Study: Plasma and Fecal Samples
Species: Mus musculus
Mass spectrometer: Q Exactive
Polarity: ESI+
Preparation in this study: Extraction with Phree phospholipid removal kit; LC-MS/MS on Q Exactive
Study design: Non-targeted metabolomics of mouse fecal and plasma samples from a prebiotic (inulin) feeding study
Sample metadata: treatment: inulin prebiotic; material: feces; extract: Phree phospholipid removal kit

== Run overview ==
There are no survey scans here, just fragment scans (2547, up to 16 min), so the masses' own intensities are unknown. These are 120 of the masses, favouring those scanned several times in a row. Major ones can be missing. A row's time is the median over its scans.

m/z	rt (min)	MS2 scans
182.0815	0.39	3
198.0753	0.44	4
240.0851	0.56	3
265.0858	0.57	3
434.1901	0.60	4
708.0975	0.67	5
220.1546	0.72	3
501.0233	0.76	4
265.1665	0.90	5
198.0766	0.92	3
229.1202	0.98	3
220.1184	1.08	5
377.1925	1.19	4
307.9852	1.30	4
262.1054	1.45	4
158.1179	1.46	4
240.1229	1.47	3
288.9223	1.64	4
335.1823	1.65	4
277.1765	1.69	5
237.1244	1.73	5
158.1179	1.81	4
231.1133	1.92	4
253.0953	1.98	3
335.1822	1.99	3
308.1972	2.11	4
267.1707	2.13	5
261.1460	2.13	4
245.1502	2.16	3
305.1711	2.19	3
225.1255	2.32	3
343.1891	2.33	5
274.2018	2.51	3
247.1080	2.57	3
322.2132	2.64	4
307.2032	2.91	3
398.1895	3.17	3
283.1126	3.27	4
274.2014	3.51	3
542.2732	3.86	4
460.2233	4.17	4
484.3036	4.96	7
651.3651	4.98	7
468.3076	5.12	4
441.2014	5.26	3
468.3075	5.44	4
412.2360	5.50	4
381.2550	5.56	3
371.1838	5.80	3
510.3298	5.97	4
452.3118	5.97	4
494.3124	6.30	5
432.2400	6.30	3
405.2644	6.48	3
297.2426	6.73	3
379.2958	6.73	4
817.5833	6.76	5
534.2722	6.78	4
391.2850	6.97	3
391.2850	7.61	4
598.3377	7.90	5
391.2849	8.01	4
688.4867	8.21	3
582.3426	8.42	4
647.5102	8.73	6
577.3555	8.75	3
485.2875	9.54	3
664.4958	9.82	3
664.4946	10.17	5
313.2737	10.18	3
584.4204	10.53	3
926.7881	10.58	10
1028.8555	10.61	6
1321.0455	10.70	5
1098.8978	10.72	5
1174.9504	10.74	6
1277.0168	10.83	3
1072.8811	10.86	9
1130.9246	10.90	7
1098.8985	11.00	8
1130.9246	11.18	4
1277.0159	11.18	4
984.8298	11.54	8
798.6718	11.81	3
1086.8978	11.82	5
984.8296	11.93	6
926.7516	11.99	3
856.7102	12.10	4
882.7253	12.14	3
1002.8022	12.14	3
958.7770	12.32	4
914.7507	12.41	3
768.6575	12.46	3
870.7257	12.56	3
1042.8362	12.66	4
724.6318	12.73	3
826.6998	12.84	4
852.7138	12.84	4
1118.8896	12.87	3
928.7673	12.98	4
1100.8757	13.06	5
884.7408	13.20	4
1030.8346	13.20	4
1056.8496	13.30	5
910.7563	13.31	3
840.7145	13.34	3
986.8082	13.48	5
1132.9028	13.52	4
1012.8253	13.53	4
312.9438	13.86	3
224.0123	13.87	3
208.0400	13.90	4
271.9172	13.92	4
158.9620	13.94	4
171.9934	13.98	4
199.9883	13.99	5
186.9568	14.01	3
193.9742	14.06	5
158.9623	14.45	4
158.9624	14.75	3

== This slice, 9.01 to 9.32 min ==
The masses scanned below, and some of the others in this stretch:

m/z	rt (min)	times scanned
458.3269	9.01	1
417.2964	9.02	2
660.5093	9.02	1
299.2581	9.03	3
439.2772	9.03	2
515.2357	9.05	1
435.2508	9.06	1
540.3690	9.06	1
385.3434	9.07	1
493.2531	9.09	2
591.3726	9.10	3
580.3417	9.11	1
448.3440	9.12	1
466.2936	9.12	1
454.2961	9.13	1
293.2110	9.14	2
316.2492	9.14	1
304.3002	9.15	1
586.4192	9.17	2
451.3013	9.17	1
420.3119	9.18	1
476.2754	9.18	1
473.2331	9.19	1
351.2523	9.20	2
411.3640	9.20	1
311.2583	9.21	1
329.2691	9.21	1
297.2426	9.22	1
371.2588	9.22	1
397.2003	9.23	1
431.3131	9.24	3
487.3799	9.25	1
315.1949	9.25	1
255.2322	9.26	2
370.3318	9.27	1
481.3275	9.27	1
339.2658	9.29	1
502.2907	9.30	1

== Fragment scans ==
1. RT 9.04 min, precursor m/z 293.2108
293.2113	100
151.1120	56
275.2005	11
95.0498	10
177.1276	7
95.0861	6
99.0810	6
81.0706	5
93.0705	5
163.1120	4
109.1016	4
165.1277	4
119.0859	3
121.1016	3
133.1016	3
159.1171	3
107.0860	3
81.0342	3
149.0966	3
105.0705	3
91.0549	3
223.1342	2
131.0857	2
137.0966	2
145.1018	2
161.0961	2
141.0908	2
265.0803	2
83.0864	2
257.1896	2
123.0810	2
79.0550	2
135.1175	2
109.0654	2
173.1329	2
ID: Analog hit: FA 18:3;O | [M+H-H2O]+ | delta +15.9949 | +O. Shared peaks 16, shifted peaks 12. That gives C18H29O3+. The link is tentative.
Fragment ions: m/z 293.2113 C18H29O3+ precursor | m/z 275.2005 C18H27O2+ loss of H2O | m/z 257.1896 C18H25O+ loss of 2 H2O | m/z 223.1342 C13H19O3+ loss of C5H10 | m/z 177.1276 C12H17O+ loss of C6H12O2 | m/z 173.1329 C13H17+ loss of C5H12O3 | m/z 165.1277 C11H17O+ loss of C7H12O2 | m/z 163.1120 C11H15O+ loss of C7H14O2 | m/z 161.0961 C11H13O+ loss of C7H16O2 | m/z 159.1171 C12H15+ loss of C6H14O3 | m/z 151.1120 C10H15O+ loss of C8H14O2 | m/z 149.0966 C10H13O+ loss of C8H16O2 | m/z 145.1018 C11H13+ loss of C7H16O3 | m/z 137.0966 C9H13O+ loss of C9H16O2 | m/z 135.1175 C10H15+ loss of C8H14O3 | m/z 133.1016 C10H13+ loss of C8H16O3 | m/z 131.0857 C10H11+ loss of C8H18O3 | m/z 123.0810 C8H11O+ loss of C10H18O2 | m/z 121.1016 C9H13+ loss of C9H16O3 | m/z 119.0859 C9H11+ loss of C9H18O3 | m/z 109.1016 C8H13+ loss of C10H16O3 | m/z 109.0654 C7H9O+ loss of C11H20O2 | m/z 107.0860 C8H11+ loss of C10H18O3 | m/z 105.0705 C8H9+ loss of C10H20O3 | m/z 99.0810 C6H11O+ loss of C12H18O2 | m/z 95.0861 C7H11+ loss of C11H18O3 | m/z 95.0498 C6H7O+ loss of C12H22O2 | m/z 93.0705 C7H9+ | m/z 91.0549 C7H7+ | m/z 83.0864 C6H11+ | m/z 81.0706 C6H9+ | m/z 79.0550 C6H7+

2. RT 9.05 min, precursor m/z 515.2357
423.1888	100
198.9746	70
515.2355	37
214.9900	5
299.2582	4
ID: Ranked ion formulas (unconfirmed): C22H35N4O10+, score 0.24. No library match.

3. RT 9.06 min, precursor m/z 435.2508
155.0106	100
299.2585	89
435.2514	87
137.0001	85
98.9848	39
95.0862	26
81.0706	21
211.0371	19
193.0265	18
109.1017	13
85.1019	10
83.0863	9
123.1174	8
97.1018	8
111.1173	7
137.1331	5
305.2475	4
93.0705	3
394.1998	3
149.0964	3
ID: A weak lead: LPG 15:0, C21H43O9P, [M+H-2H2O]+.
Fragment ions: m/z 435.2514 C21H40O7P+ precursor | m/z 305.2475 C20H33O2+ | m/z 299.2585 C18H35O3+ loss of C3H5O4P | m/z 211.0371 C6H12O6P+ | m/z 193.0265 C6H10O5P+ | m/z 155.0106 C3H8O5P+ | m/z 137.1331 C10H17+ | m/z 137.0001 C3H6O4P+ | m/z 123.1174 C9H15+ | m/z 111.1173 C8H15+ | m/z 109.1017 C8H13+ | m/z 98.9848 H4O4P+ | m/z 97.1018 C7H13+ | m/z 95.0862 C7H11+ | m/z 85.1019 C6H13+ | m/z 83.0863 C6H11+ | m/z 81.0706 C6H9+

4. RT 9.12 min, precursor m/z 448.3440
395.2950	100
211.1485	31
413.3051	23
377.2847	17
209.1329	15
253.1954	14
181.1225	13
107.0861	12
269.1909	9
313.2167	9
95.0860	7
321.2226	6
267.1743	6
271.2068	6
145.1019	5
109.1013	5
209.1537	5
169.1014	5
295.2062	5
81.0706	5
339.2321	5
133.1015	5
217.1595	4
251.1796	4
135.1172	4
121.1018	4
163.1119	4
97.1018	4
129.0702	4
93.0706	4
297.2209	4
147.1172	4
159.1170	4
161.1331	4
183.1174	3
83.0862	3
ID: Tentative composition C27H46NO4+. Likely class: Steroids and steroid derivatives.
Fragment ions: m/z 413.3051 C27H41O3+ loss of H2O + NH3 | m/z 395.2950 C27H39O2+ loss of 2 H2O + NH3 | m/z 377.2847 C27H37O+ | m/z 271.2068 C19H27O+ loss of C8H19NO3 | m/z 217.1595 C15H21O+ | m/z 211.1485 C16H19+ | m/z 209.1537 C13H21O2+ | m/z 209.1329 C16H17+ | m/z 181.1225 C11H17O2+ | m/z 169.1014 C13H13+ | m/z 145.1019 C11H13+ | m/z 135.1172 C10H15+ | m/z 133.1015 C10H13+ | m/z 121.1018 C9H13+ | m/z 109.1013 C8H13+ | m/z 107.0861 C8H11+ | m/z 95.0860 C7H11+ | m/z 81.0706 C6H9+

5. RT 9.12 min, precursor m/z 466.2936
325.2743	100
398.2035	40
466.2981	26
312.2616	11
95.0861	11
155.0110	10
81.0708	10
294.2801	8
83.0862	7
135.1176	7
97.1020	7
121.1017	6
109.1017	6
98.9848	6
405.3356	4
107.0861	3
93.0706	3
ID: Level 3: LPE 17:1 | C22H44NO7P | [M+H]+.
Fragment ions: m/z 466.2981 C22H45NO7P+ precursor | m/z 325.2743 C20H37O3+ loss of C2H8NO4P | m/z 294.2801 C19H36NO+ loss of C3H9O6P | m/z 155.0110 C3H8O5P+ | m/z 135.1176 C10H15+ | m/z 121.1017 C9H13+ | m/z 109.1017 C8H13+ | m/z 98.9848 H4O4P+ | m/z 97.1020 C7H13+ | m/z 95.0861 C7H11+ | m/z 83.0862 C6H11+ | m/z 81.0708 C6H9+

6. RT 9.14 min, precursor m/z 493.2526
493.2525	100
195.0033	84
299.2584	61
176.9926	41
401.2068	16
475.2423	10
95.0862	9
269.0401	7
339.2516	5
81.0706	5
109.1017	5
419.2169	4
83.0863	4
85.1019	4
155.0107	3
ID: [M+Na]+ of LPG 15:0, C21H43O9P.
Fragment ions: m/z 493.2525 C21H43NaO9P+ precursor | m/z 475.2423 C21H41NaO8P+ loss of H2O | m/z 419.2169 C18H37NaO7P+ loss of C3H6O2 | m/z 401.2068 C18H35NaO6P+ loss of C3H8O3 | m/z 339.2516 C18H36NaO4+ loss of C3H7O5P | m/z 299.2584 C18H35O3+ loss of C3H8NaO6P | m/z 269.0401 C6H15NaO8P+ | m/z 195.0033 C3H9NaO6P+ | m/z 176.9926 C3H7NaO5P+ | m/z 109.1017 C8H13+ | m/z 95.0862 C7H11+ | m/z 85.1019 C6H13+ | m/z 83.0863 C6H11+ | m/z 81.0706 C6H9+

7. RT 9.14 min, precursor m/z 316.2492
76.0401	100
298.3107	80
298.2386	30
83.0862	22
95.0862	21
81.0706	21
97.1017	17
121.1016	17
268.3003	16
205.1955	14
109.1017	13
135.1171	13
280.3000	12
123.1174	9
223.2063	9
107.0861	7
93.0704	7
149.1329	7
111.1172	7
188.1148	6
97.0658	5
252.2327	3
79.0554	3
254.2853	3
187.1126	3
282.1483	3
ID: Composition C17H34NO4+; not identified further. Likely class: Carboxylic acids and derivatives.
Fragment ions: m/z 298.2386 C17H32NO3+ loss of H2O | m/z 223.2063 C15H27O+ loss of C2H7NO3 | m/z 205.1955 C15H25+ | m/z 149.1329 C11H17+ | m/z 135.1171 C10H15+ | m/z 123.1174 C9H15+ loss of C8H19NO4 | m/z 121.1016 C9H13+ | m/z 111.1172 C8H15+ | m/z 109.1017 C8H13+ | m/z 107.0861 C8H11+ | m/z 97.1017 C7H13+ | m/z 97.0658 C6H9O+ | m/z 95.0862 C7H11+ | m/z 93.0704 C7H9+ | m/z 83.0862 C6H11+ | m/z 81.0706 C6H9+ | m/z 76.0401 C2H6NO2+

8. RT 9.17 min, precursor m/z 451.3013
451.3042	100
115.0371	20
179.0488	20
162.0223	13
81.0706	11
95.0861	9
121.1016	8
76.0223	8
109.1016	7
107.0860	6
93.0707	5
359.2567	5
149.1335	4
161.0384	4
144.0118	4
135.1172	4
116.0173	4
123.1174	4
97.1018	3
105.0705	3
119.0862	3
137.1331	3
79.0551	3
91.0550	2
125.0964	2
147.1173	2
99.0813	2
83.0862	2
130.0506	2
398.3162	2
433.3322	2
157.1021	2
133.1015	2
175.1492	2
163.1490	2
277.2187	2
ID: Small ions: 163.1490 C12H19+, 157.1021 C12H13+, 149.1335 C11H17+, 147.1173 C11H15+, 137.1331 C10H17+, 135.1172 C10H15+, 133.1015 C10H13+, 130.0506 C5H8NO3+, 125.0964 C8H13O+, 123.1174 C9H15+, 121.1016 C9H13+, 119.0862 C9H11+, 109.1016 C8H13+, 107.0860 C8H11+, 105.0705 C8H9+, 99.0813 C6H11O+, 97.1018 C7H13+, 95.0861 C7H11+, 93.0707 C7H9+, 91.0550 C7H7+, 83.0862 C6H11+, 81.0706 C6H9+, 79.0551 C6H7+. Formula: undetermined. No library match.

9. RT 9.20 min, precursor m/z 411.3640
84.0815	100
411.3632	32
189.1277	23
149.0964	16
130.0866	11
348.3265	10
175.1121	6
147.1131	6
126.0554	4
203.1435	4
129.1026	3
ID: Small ions: 149.0964 C10H13O+, 147.1131 C6H15N2O2+, 130.0866 C6H12NO2+, 84.0815 C5H10N+. Possible markers: 84.0815 (lysine or pipecolate immonium). Formula: undetermined. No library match.

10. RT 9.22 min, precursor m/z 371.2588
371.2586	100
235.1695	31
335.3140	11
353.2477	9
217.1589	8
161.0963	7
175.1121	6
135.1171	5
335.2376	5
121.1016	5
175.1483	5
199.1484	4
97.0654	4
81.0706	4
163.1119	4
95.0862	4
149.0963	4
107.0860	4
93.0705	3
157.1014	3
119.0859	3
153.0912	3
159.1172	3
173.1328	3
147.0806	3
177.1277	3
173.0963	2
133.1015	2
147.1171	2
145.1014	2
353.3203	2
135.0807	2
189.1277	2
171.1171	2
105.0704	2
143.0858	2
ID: [M+H]+ of C24H34O3, probably 3-oxochola-4,6-dien-24-oate, CC(CCC(=O)O)C1CCC2C3C=CC4=CC(=O)CCC4(C)C3CCC12C. Likely class: Steroids and steroid derivatives.
Fragment ions: m/z 371.2586 C24H35O3+ precursor | m/z 353.2477 C24H33O2+ loss of H2O | m/z 335.2376 C24H31O+ loss of 2 H2O | m/z 235.1695 C15H23O2+ loss of C9H12O | m/z 217.1589 C15H21O+ loss of C9H14O2 | m/z 199.1484 C15H19+ loss of C9H16O3 | m/z 189.1277 C13H17O+ loss of C11H18O2 | m/z 177.1277 C12H17O+ loss of C12H18O2 | m/z 175.1483 C13H19+ loss of C11H16O3 | m/z 175.1121 C12H15O+ loss of C12H20O2 | m/z 173.1328 C13H17+ loss of C11H18O3 | m/z 173.0963 C12H13O+ loss of C12H22O2 | m/z 171.1171 C13H15+ | m/z 163.1119 C11H15O+ | m/z 161.0963 C11H13O+ | m/z 159.1172 C12H15+ | m/z 157.1014 C12H13+ | m/z 153.0912 C9H13O2+ | m/z 149.0963 C10H13O+ | m/z 147.1171 C11H15+ | m/z 147.0806 C10H11O+ | m/z 145.1014 C11H13+ | m/z 143.0858 C11H11+ | m/z 135.1171 C10H15+ | m/z 135.0807 C9H11O+ | m/z 133.1015 C10H13+ | m/z 121.1016 C9H13+ | m/z 119.0859 C9H11+ | m/z 107.0860 C8H11+ | m/z 105.0704 C8H9+ | m/z 97.0654 C6H9O+ | m/z 95.0862 C7H11+ | m/z 93.0705 C7H9+ | m/z 81.0706 C6H9+
Ranked candidates for C24H34O3 [M+H]+: 3-oxochola-4,6-dien-24-oate, CC(CCC(=O)O)C1CCC2C3C=CC4=CC(=O)CCC4(C)C3CCC12C: 85% | C=CCC1CC2=CC(=O)CCC2(C)C2CCC3(C)C(CC(=O)O)CCC3C12: 3% | none of these: 12%

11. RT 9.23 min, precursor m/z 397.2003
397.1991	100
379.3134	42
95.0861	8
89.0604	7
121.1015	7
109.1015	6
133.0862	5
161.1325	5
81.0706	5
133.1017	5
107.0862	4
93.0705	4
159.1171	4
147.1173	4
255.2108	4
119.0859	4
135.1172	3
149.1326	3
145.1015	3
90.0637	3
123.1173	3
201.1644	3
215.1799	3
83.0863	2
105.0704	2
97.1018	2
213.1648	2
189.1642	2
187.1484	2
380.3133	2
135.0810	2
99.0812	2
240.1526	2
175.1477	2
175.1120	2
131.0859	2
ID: Small ions: 161.1325 C12H17+, 159.1171 C12H15+, 149.1326 C11H17+, 147.1173 C11H15+, 145.1015 C11H13+, 135.1172 C10H15+, 135.0810 C9H11O+, 133.1017 C10H13+, 133.0862 C6H13O3+, 123.1173 C9H15+, 121.1015 C9H13+, 119.0859 C9H11+, 109.1015 C8H13+, 107.0862 C8H11+, 105.0704 C8H9+, 97.1018 C7H13+, 95.0861 C7H11+, 93.0705 C7H9+, 89.0604 C4H9O2+, 83.0863 C6H11+, 81.0706 C6H9+. Possible markers: 89.0604 (polyethylene glycol unit). Formula: undetermined. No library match.

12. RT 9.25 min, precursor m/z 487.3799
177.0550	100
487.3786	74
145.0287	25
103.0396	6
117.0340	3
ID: Ranked ion formulas (unconfirmed): C31H51O4+, score 0.80. Assuming C31H51O4+: fragment formulas: 177.0550 C10H9O3+, 145.0287 C9H5O2+, 103.0396 C4H7O3+. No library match.

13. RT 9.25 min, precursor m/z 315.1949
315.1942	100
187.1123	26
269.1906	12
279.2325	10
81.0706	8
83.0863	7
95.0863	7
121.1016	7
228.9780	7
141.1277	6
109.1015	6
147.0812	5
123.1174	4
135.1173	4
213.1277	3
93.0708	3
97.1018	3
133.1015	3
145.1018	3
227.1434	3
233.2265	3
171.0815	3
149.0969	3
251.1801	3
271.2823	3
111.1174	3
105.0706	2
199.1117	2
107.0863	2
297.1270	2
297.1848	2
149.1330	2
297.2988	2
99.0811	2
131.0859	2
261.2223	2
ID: Mass differences fit CH2O2 to 269.1906, CH2O2 + H2O to 251.1801. Small ions: 149.1330 C11H17+, 149.0969 C10H13O+, 145.1018 C11H13+, 141.1277 C9H17O+, 135.1173 C10H15+, 133.1015 C10H13+, 131.0859 C10H11+, 123.1174 C9H15+, 121.1016 C9H13+, 111.1174 C8H15+, 109.1015 C8H13+, 107.0863 C8H11+, 105.0706 C8H9+, 99.0811 C6H11O+, 97.1018 C7H13+, 95.0863 C7H11+, 93.0708 C7H9+, 83.0863 C6H11+, 81.0706 C6H9+. Formula: undetermined. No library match.

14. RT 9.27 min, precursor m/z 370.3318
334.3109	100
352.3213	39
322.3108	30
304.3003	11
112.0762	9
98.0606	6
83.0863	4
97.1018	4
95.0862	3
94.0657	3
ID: Ion C22H44NO3+, likely [M+H]+ of C22H43NO3; structure open.
Fragment ions: m/z 352.3213 C22H42NO2+ loss of H2O | m/z 334.3109 C22H40NO+ loss of 2 H2O | m/z 322.3108 C21H40NO+ loss of CH4O2 | m/z 304.3003 C21H38N+ | m/z 112.0762 C6H10NO+ | m/z 98.0606 C5H8NO+

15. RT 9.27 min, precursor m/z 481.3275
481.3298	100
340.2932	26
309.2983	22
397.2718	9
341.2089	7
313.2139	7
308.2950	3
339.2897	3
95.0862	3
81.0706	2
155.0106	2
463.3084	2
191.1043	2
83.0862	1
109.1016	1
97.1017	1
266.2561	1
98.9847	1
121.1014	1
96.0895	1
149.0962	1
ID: Small ions: 109.1016 C8H13+, 97.1017 C7H13+, 95.0862 C7H11+, 83.0862 C6H11+, 81.0706 C6H9+. Formula: undetermined. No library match.

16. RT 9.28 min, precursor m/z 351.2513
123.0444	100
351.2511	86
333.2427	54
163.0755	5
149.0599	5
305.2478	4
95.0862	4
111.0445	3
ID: Ion C19H36NaO4+, likely [M+Na]+ of C19H36O4; structure open. This ion alone may not settle the call.
Fragment ions: m/z 351.2511 C19H36NaO4+ precursor | m/z 123.0444 C7H7O2+ | m/z 95.0862 C7H11+

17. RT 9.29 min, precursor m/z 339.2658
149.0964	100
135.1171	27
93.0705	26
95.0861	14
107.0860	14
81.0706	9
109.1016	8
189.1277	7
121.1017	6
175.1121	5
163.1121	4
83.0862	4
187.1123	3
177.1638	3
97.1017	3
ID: Small ions: 149.0964 C10H13O+, 135.1171 C10H15+, 121.1017 C9H13+, 109.1016 C8H13+, 107.0860 C8H11+, 95.0861 C7H11+, 93.0705 C7H9+, 81.0706 C6H9+. Ranked ion formulas (unconfirmed): C19H35N2O3+, score 0.16. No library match.

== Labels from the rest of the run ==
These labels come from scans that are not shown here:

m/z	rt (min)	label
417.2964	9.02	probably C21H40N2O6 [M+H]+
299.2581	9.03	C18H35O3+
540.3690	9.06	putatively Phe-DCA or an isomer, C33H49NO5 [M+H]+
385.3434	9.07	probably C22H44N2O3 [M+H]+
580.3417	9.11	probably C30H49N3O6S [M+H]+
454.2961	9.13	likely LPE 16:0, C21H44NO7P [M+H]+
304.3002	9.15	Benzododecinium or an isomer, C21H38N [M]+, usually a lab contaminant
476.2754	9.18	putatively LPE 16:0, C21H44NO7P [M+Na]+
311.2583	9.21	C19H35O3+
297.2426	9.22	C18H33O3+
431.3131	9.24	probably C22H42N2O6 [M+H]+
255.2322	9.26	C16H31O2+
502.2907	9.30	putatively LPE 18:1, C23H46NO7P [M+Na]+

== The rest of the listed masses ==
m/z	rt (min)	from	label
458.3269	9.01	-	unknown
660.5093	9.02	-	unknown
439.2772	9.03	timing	probably [M+Na]+ of the molecule that gives 417.2964 (C21H40N2O6)
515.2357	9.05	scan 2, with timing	probably [M+2Na-H]+ of the molecule that gives 493.2531 (LPG 15:0)
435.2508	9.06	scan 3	tentatively LPG 15:0, C21H43O9P [M+H-2H2O]+
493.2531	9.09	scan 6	LPG 15:0, C21H43O9P [M+Na]+
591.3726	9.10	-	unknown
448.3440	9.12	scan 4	tentatively C27H46NO4+
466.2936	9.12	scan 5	LPE 17:1, C22H44NO7P [M+H]+
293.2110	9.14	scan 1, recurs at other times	C18H29O3+ (perhaps background, or a peak's tail)
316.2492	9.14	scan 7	C17H34NO4+
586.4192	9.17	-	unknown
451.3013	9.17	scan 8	unknown
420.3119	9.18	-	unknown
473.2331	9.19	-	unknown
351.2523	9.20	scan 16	probably C19H36O4 [M+Na]+
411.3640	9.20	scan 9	unknown
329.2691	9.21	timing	probably [M+H]+ of the molecule that gives 351.2523 (C19H36O4)
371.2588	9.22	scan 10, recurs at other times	likely 3-oxochola-4,6-dien-24-oate, C24H34O3 [M+H]+ (perhaps background, or a peak's tail)
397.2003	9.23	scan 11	unknown
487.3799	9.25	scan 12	unknown
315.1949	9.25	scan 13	unknown
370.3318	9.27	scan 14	probably C22H43NO3 [M+H]+
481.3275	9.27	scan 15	unknown
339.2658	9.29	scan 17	unknown

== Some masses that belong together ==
- At 9.02 min, 2 masses probably come from one molecule, C21H40N2O6: 417.2964 [M+H]+ and 439.2772 [M+Na]+.
- At 9.09 min, 2 masses probably come from one molecule, LPG 15:0 (C21H43O9P): 493.2531 [M+Na]+ and 515.2357 [M+2Na-H]+.
- At 9.20 min, 2 masses probably come from one molecule, C19H36O4: 351.2523 [M+Na]+ and 329.2691 [M+H]+.